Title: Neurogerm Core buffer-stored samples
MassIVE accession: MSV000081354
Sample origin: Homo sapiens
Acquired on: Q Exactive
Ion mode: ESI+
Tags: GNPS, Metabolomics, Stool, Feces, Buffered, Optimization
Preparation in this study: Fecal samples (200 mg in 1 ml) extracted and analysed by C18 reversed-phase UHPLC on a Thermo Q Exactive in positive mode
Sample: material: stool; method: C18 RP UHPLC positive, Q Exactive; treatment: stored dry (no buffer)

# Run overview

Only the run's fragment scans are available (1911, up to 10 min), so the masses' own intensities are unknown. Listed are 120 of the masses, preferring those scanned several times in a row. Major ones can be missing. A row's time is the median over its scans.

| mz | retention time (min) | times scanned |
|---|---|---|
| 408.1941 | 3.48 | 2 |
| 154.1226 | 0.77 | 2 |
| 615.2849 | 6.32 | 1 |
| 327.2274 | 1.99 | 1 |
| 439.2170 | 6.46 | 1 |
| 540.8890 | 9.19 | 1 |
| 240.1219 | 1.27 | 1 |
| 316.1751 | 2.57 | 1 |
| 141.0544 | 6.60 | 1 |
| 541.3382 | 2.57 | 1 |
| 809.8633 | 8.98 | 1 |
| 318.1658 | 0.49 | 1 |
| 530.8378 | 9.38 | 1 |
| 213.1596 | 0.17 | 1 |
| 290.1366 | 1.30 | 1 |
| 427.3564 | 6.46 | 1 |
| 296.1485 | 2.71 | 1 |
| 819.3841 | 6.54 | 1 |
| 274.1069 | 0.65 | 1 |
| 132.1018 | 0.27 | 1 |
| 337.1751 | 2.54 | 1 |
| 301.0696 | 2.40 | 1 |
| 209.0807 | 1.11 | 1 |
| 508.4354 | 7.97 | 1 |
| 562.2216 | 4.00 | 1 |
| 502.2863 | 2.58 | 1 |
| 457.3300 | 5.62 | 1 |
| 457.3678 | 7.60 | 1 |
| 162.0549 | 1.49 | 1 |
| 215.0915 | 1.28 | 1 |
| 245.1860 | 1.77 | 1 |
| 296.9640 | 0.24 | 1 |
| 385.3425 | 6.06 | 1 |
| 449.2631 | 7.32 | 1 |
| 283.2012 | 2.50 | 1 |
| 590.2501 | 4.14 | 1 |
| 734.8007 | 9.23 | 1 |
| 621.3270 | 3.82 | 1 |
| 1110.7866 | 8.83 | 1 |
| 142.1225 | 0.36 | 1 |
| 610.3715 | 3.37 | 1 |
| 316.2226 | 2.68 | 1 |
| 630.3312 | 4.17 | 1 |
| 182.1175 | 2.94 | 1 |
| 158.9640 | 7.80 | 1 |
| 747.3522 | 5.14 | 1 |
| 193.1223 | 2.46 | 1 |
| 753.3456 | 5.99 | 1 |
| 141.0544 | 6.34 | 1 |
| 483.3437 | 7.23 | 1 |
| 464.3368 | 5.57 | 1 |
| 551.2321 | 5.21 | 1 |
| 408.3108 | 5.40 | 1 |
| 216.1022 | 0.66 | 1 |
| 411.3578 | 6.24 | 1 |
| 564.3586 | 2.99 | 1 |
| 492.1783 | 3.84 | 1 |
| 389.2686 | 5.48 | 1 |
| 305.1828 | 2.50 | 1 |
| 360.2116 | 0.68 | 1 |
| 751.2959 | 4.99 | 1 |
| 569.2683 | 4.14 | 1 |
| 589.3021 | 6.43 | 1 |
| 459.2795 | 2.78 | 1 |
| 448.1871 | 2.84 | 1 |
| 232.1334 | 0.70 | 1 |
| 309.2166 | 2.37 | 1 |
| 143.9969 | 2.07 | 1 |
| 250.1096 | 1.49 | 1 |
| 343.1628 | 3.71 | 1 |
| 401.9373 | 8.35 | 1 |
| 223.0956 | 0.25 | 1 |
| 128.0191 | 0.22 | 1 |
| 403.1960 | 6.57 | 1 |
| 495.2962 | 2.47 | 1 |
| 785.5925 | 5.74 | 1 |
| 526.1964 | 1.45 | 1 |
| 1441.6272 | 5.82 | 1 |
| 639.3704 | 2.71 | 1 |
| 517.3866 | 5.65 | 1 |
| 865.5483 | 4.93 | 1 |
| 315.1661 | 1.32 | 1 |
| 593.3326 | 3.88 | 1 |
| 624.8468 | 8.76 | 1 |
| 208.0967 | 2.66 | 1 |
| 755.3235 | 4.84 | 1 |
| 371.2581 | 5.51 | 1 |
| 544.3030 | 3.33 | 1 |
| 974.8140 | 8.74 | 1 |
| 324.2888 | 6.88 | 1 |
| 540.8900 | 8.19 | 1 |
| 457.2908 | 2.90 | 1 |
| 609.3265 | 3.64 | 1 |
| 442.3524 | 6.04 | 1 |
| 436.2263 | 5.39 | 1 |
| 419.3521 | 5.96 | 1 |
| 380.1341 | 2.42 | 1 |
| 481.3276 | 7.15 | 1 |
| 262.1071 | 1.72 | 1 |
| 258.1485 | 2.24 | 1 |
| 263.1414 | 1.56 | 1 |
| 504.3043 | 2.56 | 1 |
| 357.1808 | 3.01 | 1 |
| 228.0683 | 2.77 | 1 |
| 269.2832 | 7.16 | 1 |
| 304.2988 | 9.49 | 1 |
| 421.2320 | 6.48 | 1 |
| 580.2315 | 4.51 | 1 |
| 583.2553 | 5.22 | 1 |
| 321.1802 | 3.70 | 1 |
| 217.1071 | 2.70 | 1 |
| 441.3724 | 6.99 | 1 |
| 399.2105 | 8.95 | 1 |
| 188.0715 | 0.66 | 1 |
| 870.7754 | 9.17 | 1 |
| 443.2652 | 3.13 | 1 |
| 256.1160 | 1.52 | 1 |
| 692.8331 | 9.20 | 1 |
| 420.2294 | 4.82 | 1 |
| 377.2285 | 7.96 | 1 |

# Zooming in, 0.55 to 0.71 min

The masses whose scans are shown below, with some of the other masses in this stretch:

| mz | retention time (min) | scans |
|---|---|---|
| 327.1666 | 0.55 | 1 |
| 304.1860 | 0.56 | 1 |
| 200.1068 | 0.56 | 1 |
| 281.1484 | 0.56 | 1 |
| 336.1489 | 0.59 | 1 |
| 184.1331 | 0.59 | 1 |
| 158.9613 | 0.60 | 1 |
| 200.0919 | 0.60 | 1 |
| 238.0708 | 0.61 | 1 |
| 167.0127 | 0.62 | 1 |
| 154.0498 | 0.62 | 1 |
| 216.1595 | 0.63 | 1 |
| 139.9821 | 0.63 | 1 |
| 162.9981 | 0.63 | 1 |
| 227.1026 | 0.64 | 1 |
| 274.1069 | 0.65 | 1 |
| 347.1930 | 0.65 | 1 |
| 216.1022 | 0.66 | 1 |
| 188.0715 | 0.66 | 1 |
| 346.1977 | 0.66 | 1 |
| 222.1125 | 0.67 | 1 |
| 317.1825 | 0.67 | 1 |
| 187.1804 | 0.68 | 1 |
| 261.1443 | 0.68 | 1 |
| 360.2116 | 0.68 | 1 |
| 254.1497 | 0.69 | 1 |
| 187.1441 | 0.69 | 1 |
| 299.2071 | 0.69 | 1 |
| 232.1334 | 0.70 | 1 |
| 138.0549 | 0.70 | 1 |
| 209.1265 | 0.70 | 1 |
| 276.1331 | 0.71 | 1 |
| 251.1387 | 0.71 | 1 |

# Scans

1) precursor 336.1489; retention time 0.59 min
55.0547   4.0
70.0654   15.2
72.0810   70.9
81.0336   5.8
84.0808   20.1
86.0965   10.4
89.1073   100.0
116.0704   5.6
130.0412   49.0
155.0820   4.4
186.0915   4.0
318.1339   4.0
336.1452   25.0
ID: Small ions: 116.0704 C5H10NO2+, 89.1073 C4H13N2+, 86.0965 C5H12N+, 84.0808 C5H10N+, 81.0336 C5H5O+, 72.0810 C4H10N+, 70.0654 C4H8N+. Often a marker: 84.0808 (lysine or pipecolate immonium), 70.0654 (proline immonium); isomers are possible. Formula: undetermined. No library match.

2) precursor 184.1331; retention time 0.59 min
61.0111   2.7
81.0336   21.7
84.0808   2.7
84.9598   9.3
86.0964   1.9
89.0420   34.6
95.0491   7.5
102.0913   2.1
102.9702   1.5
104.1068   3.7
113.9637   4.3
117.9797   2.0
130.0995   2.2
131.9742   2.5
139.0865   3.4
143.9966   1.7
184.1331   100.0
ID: Ion formula probably C10H18NO2+. This scan alone may not settle the call.

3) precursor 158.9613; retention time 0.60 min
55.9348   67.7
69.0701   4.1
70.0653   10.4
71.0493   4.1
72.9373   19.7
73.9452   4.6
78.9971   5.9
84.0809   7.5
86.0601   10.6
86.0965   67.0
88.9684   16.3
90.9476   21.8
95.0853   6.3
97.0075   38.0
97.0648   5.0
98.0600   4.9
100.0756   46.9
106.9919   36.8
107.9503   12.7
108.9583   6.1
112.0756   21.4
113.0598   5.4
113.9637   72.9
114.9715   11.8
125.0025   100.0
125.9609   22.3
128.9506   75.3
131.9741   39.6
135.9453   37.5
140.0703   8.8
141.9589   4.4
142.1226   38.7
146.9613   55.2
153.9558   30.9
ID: Likely salt cluster ion.

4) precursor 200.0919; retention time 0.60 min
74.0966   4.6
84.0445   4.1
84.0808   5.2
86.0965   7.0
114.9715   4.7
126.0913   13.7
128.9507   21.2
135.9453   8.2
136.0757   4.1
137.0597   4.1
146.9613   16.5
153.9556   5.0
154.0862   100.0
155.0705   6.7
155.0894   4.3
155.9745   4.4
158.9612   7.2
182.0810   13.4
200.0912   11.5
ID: Ion formula probably C9H14NO4+.
Peaks:
- 84.0445 = C4H6NO+ (C5H8O3 lost)
- 84.0808 = C5H10N+ (C4H4O4 lost)
- 86.0965 = C5H12N+ (C4H2O4 lost)
- 126.0913 = C7H12NO+ (C2H2O3 lost)
- 136.0757 = C8H10NO+ (CH2O2 + H2O lost)
- 137.0597 = C8H9O2+ (CH5NO2 lost)
- 154.0862 = C8H12NO2+ (CH2O2 lost)
- 155.0705 = C8H11O3+ (CH3NO lost)
- 182.0810 = C9H12NO3+ (H2O lost)
- 200.0912 = C9H14NO4+ precursor

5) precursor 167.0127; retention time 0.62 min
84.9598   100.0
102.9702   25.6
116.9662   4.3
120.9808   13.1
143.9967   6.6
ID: Likely inorganic or metal-containing ion.

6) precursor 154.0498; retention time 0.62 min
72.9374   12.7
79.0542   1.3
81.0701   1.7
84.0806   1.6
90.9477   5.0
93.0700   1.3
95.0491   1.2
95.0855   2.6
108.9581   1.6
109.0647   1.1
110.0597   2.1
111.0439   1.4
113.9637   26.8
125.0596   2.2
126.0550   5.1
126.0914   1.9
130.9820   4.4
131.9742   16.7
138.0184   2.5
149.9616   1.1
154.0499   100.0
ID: Ion formula C7H8NO3+; adduct and structure open. This scan alone may not settle the call.

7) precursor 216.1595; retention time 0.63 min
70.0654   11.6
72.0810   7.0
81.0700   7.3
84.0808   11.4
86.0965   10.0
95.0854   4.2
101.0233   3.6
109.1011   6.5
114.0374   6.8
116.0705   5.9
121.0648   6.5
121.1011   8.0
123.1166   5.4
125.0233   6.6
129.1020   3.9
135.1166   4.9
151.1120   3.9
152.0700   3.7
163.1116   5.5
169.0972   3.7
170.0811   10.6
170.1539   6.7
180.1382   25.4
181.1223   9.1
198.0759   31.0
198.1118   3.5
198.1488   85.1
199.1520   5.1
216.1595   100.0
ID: Ion C11H22NO3+, likely [M+H]+ of C11H21NO3; structure open.
Peaks:
- 70.0654 = C4H8N+ (C7H14O3 lost)
- 72.0810 = C4H10N+ (C7H12O3 lost)
- 81.0700 = C6H9+ (C5H13NO3 lost)
- 84.0808 = C5H10N+ (C6H12O3 lost)
- 86.0965 = C5H12N+ (C6H10O3 lost)
- 95.0854 = C7H11+ (C4H11NO3 lost)
- 101.0233 = C4H5O3+ (C7H17N lost)
- 109.1011 = C8H13+ (C3H9NO3 lost)
- 116.0705 = C5H10NO2+ (C6H12O lost)
- 121.0648 = C8H9O+
- 121.1011 = C9H13+
- 123.1166 = C9H15+ (C2H7NO3 lost)
- 135.1166 = C10H15+
- 151.1120 = C10H15O+
- 163.1116 = C11H15O+ (2 H2O + NH3 lost)
- 170.1539 = C10H20NO+ (CH2O2 lost)
- 180.1382 = C11H18NO+ (2 H2O lost)
- 181.1223 = C11H17O2+ (H2O + NH3 lost)
- 198.1488 = C11H20NO2+ (H2O lost)
- 216.1595 = C11H22NO3+ precursor

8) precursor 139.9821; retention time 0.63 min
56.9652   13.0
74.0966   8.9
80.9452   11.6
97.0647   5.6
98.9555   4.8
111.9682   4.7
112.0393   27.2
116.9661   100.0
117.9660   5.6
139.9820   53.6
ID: Likely inorganic or metal-containing ion. This scan alone may not settle the call.

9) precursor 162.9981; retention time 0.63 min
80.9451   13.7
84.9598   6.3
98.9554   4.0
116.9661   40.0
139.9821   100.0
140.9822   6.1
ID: Likely inorganic or metal-containing ion.

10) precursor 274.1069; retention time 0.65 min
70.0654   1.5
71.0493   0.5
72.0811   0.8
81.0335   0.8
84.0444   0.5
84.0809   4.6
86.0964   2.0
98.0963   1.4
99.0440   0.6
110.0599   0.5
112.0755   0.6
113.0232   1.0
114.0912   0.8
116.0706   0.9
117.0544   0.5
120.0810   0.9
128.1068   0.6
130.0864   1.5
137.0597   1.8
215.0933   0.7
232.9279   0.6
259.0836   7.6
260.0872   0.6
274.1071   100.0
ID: Ion formula probably C15H16NO4+.
Peaks:
- 70.0654 = C4H8N+
- 71.0493 = C4H7O+
- 72.0811 = C4H10N+
- 81.0335 = C5H5O+ (C10H11NO3 lost)
- 84.0444 = C4H6NO+ (C11H10O3 lost)
- 84.0809 = C5H10N+ (C10H6O4 lost)
- 99.0440 = C5H7O2+ (C10H9NO2 lost)
- 110.0599 = C6H8NO+ (C9H8O3 lost)
- 112.0755 = C6H10NO+ (C9H6O3 lost)
- 113.0232 = C5H5O3+ (C10H11NO lost)
- 116.0706 = C5H10NO2+ (C10H6O2 lost)
- 117.0544 = C5H9O3+ (C10H7NO lost)
- 120.0810 = C8H10N+ (C7H6O4 lost)
- 137.0597 = C8H9O2+ (C7H7NO2 lost)
- 259.0836 = C14H13NO4+•
- 274.1071 = C15H16NO4+ precursor

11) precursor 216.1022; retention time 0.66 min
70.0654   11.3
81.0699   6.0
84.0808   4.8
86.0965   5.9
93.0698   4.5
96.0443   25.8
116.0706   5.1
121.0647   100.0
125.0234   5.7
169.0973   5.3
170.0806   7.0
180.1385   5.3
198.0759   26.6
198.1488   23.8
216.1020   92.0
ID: Ion C13H14NO2+, likely [M+H]+ of C13H13NO2; structure open.
Peaks:
- 70.0654 = C4H8N+ (C9H6O2 lost)
- 81.0699 = C6H9+ (C7H5NO2 lost)
- 84.0808 = C5H10N+ (C8H4O2 lost)
- 93.0698 = C7H9+ (C6H5NO2 lost)
- 96.0443 = C5H6NO+ (C8H8O lost)
- 116.0706 = C5H10NO2+ (C8H4 lost)
- 121.0647 = C8H9O+ (C5H5NO lost)
- 216.1020 = C13H14NO2+ precursor
Candidates for C13H14NO2 [M]+, with the chance of each:
- 19% Oc1ccc(CC[n+]2cccc(O)c2)cc1 (in silico)
- 81% not listed

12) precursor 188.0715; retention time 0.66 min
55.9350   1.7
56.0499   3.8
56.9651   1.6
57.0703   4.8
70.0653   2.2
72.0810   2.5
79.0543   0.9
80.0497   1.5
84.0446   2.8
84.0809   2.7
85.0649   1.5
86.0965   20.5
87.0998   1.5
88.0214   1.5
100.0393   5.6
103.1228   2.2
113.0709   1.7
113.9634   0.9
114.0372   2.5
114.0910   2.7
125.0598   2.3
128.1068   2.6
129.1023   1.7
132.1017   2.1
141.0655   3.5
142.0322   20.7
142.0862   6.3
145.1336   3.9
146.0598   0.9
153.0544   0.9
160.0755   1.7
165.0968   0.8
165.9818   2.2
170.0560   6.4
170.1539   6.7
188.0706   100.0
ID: Small ions: 113.0709 C5H9N2O+, 80.0497 C5H6N+, 56.0499 C3H6N+. Formula: undetermined. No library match.

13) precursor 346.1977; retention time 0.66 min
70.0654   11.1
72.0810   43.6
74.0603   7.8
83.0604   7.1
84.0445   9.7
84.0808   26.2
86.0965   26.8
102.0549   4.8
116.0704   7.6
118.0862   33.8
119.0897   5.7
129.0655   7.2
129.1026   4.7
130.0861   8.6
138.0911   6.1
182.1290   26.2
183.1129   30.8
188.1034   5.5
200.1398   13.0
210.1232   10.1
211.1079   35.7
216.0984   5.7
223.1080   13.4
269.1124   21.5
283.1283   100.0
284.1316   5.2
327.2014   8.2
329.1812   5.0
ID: Ion formula probably C15H28N3O6+.
Peaks:
- 70.0654 = C4H8N+
- 72.0810 = C4H10N+
- 74.0603 = C3H8NO+
- 83.0604 = C4H7N2+
- 84.0445 = C4H6NO+
- 84.0808 = C5H10N+
- 86.0965 = C5H12N+
- 102.0549 = C4H8NO2+
- 116.0704 = C5H10NO2+
- 118.0862 = C5H12NO2+
- 129.0655 = C5H9N2O2+
- 129.1026 = C6H13N2O+
- 130.0861 = C6H12NO2+
- 138.0911 = C8H12NO+
- 182.1290 = C9H16N3O+ (C6H12O5 lost)
- 183.1129 = C9H15N2O2+ (C6H13NO4 lost)
- 188.1034 = C7H14N3O3+ (C8H14O3 lost)
- 200.1398 = C9H18N3O2+ (C6H10O4 lost)
- 210.1232 = C10H16N3O2+ (C5H12O4 lost)
- 211.1079 = C10H15N2O3+ (C5H13NO3 lost)
- 216.0984 = C8H14N3O4+ (C7H14O2 lost)
- 269.1124 = C12H17N2O5+
- 283.1283 = C13H19N2O5+

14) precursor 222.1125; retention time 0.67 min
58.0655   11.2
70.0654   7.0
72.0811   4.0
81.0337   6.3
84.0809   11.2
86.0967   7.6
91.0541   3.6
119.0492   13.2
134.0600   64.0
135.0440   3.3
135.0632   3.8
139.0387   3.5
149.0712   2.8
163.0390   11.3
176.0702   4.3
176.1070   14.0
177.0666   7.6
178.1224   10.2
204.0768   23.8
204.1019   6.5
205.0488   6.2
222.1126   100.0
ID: Ion C12H16NO3+, likely [M+H]+ of C12H15NO3; structure open.
Peaks:
- 58.0655 = C3H8N+ (C9H8O3 lost)
- 70.0654 = C4H8N+ (C8H8O3 lost)
- 72.0811 = C4H10N+ (C8H6O3 lost)
- 81.0337 = C5H5O+ (C7H11NO2 lost)
- 84.0809 = C5H10N+ (C7H6O3 lost)
- 86.0967 = C5H12N+ (C7H4O3 lost)
- 91.0541 = C7H7+ (C5H9NO3 lost)
- 119.0492 = C8H7O+ (C4H9NO2 lost)
- 134.0600 = C8H8NO+ (C4H8O2 lost)
- 135.0440 = C8H7O2+ (C4H9NO lost)
- 139.0387 = C7H7O3+ (C5H9N lost)
- 163.0390 = C9H7O3+ (C3H9N lost)
- 176.0702 = C10H10NO2+ (C2H6O lost)
- 176.1070 = C11H14NO+ (CH2O2 lost)
- 178.1224 = C11H16NO+ (CO2 lost)
- 204.1019 = C12H14NO2+ (H2O lost)
- 222.1126 = C12H16NO3+ precursor

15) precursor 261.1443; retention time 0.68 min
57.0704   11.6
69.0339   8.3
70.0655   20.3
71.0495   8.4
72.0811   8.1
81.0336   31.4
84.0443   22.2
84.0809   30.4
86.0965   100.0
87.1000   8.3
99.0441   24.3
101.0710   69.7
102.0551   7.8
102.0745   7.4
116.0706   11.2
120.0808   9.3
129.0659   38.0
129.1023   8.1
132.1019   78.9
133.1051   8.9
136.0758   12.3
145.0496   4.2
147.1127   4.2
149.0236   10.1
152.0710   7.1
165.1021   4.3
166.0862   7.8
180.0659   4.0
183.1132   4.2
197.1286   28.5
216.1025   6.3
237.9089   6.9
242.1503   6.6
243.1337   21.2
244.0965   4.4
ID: Ion C11H21N2O5+, likely [M+H]+ of C11H20N2O5; structure open. Class: Carboxylic acids and derivatives.
Peaks:
- 57.0704 = C4H9+
- 69.0339 = C4H5O+ (C7H16N2O4 lost)
- 70.0655 = C4H8N+ (C7H13NO5 lost)
- 71.0495 = C4H7O+ (C7H14N2O4 lost)
- 72.0811 = C4H10N+ (C7H11NO5 lost)
- 81.0336 = C5H5O+ (C6H16N2O4 lost)
- 84.0443 = C4H6NO+ (C7H15NO4 lost)
- 84.0809 = C5H10N+ (C6H11NO5 lost)
- 86.0965 = C5H12N+ (C6H9NO5 lost)
- 99.0441 = C5H7O2+ (C6H14N2O3 lost)
- 101.0710 = C4H9N2O+ (C7H12O4 lost)
- 102.0551 = C4H8NO2+ (C7H13NO3 lost)
- 116.0706 = C5H10NO2+ (C6H11NO3 lost)
- 120.0808 = C8H10N+
- 129.0659 = C5H9N2O2+ (C6H12O3 lost)
- 129.1023 = C6H13N2O+ (C5H8O4 lost)
- 132.1019 = C6H14NO2+ (C5H7NO3 lost)
- 136.0758 = C8H10NO+
- 145.0496 = C6H9O4+ (C5H12N2O lost)
- 147.1127 = C6H15N2O2+ (C5H6O3 lost)
- 152.0710 = C8H10NO2+
- 165.1021 = C9H13N2O+
- 166.0862 = C9H12NO2+
- 180.0659 = C9H10NO3+
- 183.1132 = C9H15N2O2+ (C2H6O3 lost)
- 197.1286 = C10H17N2O2+ (CH2O2 + H2O lost)
- 243.1337 = C11H19N2O4+ (H2O lost)
Candidates for C11H20N2O5 [M+H]+, with the chance of each:
- 18% Glu-Leu, CC(C)CC(NC(=O)C(N)CCC(=O)O)C(=O)O
- 10% glutamylisoleucine, CCC(C)C(NC(=O)C(N)CCC(=O)O)C(=O)O
- 72% not listed

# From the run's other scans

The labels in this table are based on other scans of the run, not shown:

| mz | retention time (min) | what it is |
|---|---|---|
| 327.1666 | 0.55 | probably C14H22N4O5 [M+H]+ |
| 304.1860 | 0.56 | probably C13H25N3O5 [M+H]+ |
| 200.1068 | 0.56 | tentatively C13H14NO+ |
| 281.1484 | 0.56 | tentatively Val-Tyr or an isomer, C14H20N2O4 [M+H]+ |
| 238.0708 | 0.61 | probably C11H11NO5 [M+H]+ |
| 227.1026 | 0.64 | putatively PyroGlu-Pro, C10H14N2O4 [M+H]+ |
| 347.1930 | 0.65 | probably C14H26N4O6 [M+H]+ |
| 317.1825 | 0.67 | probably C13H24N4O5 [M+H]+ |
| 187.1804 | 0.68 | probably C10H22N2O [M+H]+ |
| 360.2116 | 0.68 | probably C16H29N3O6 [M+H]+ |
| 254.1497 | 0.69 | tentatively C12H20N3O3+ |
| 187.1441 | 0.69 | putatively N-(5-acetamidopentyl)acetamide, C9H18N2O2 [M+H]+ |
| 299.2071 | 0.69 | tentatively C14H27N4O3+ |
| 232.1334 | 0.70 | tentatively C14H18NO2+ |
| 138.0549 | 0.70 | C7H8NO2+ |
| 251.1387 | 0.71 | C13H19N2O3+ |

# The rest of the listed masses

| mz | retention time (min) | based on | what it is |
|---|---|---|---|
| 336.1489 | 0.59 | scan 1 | no label |
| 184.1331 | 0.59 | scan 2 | tentatively C10H18NO2+ |
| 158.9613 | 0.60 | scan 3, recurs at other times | probably a salt cluster ion (perhaps background, or a peak's tail) |
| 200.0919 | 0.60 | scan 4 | tentatively C9H14NO4+ |
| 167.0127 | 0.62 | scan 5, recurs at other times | probably an inorganic or metal-containing ion (perhaps background, or a peak's tail) |
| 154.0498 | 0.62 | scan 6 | probably C7H8NO3+ |
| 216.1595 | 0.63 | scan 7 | probably C11H21NO3 [M+H]+ |
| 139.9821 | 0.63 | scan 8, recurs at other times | probably an inorganic or metal-containing ion (perhaps background, or a peak's tail) |
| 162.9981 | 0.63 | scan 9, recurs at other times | probably an inorganic or metal-containing ion (perhaps background, or a peak's tail) |
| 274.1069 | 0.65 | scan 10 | tentatively C15H16NO4+ |
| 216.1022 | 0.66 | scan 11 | probably C13H13NO2 [M+H]+ |
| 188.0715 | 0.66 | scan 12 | no label |
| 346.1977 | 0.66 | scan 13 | tentatively C15H28N3O6+ |
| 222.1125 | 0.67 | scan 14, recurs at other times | probably C12H15NO3 [M+H]+ (perhaps background, or a peak's tail) |
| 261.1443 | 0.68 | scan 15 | probably C11H20N2O5 [M+H]+ |
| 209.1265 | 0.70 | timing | probably [M+Na]+ of the molecule that gives 187.1441 (putatively N-(5-acetamidopentyl)acetamide) |
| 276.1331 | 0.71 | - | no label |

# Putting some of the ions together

- At 0.69 min, 2 masses probably come from one molecule, putatively N-(5-acetamidopentyl)acetamide (C9H18N2O2): 187.1441 [M+H]+ and 209.1265 [M+Na]+.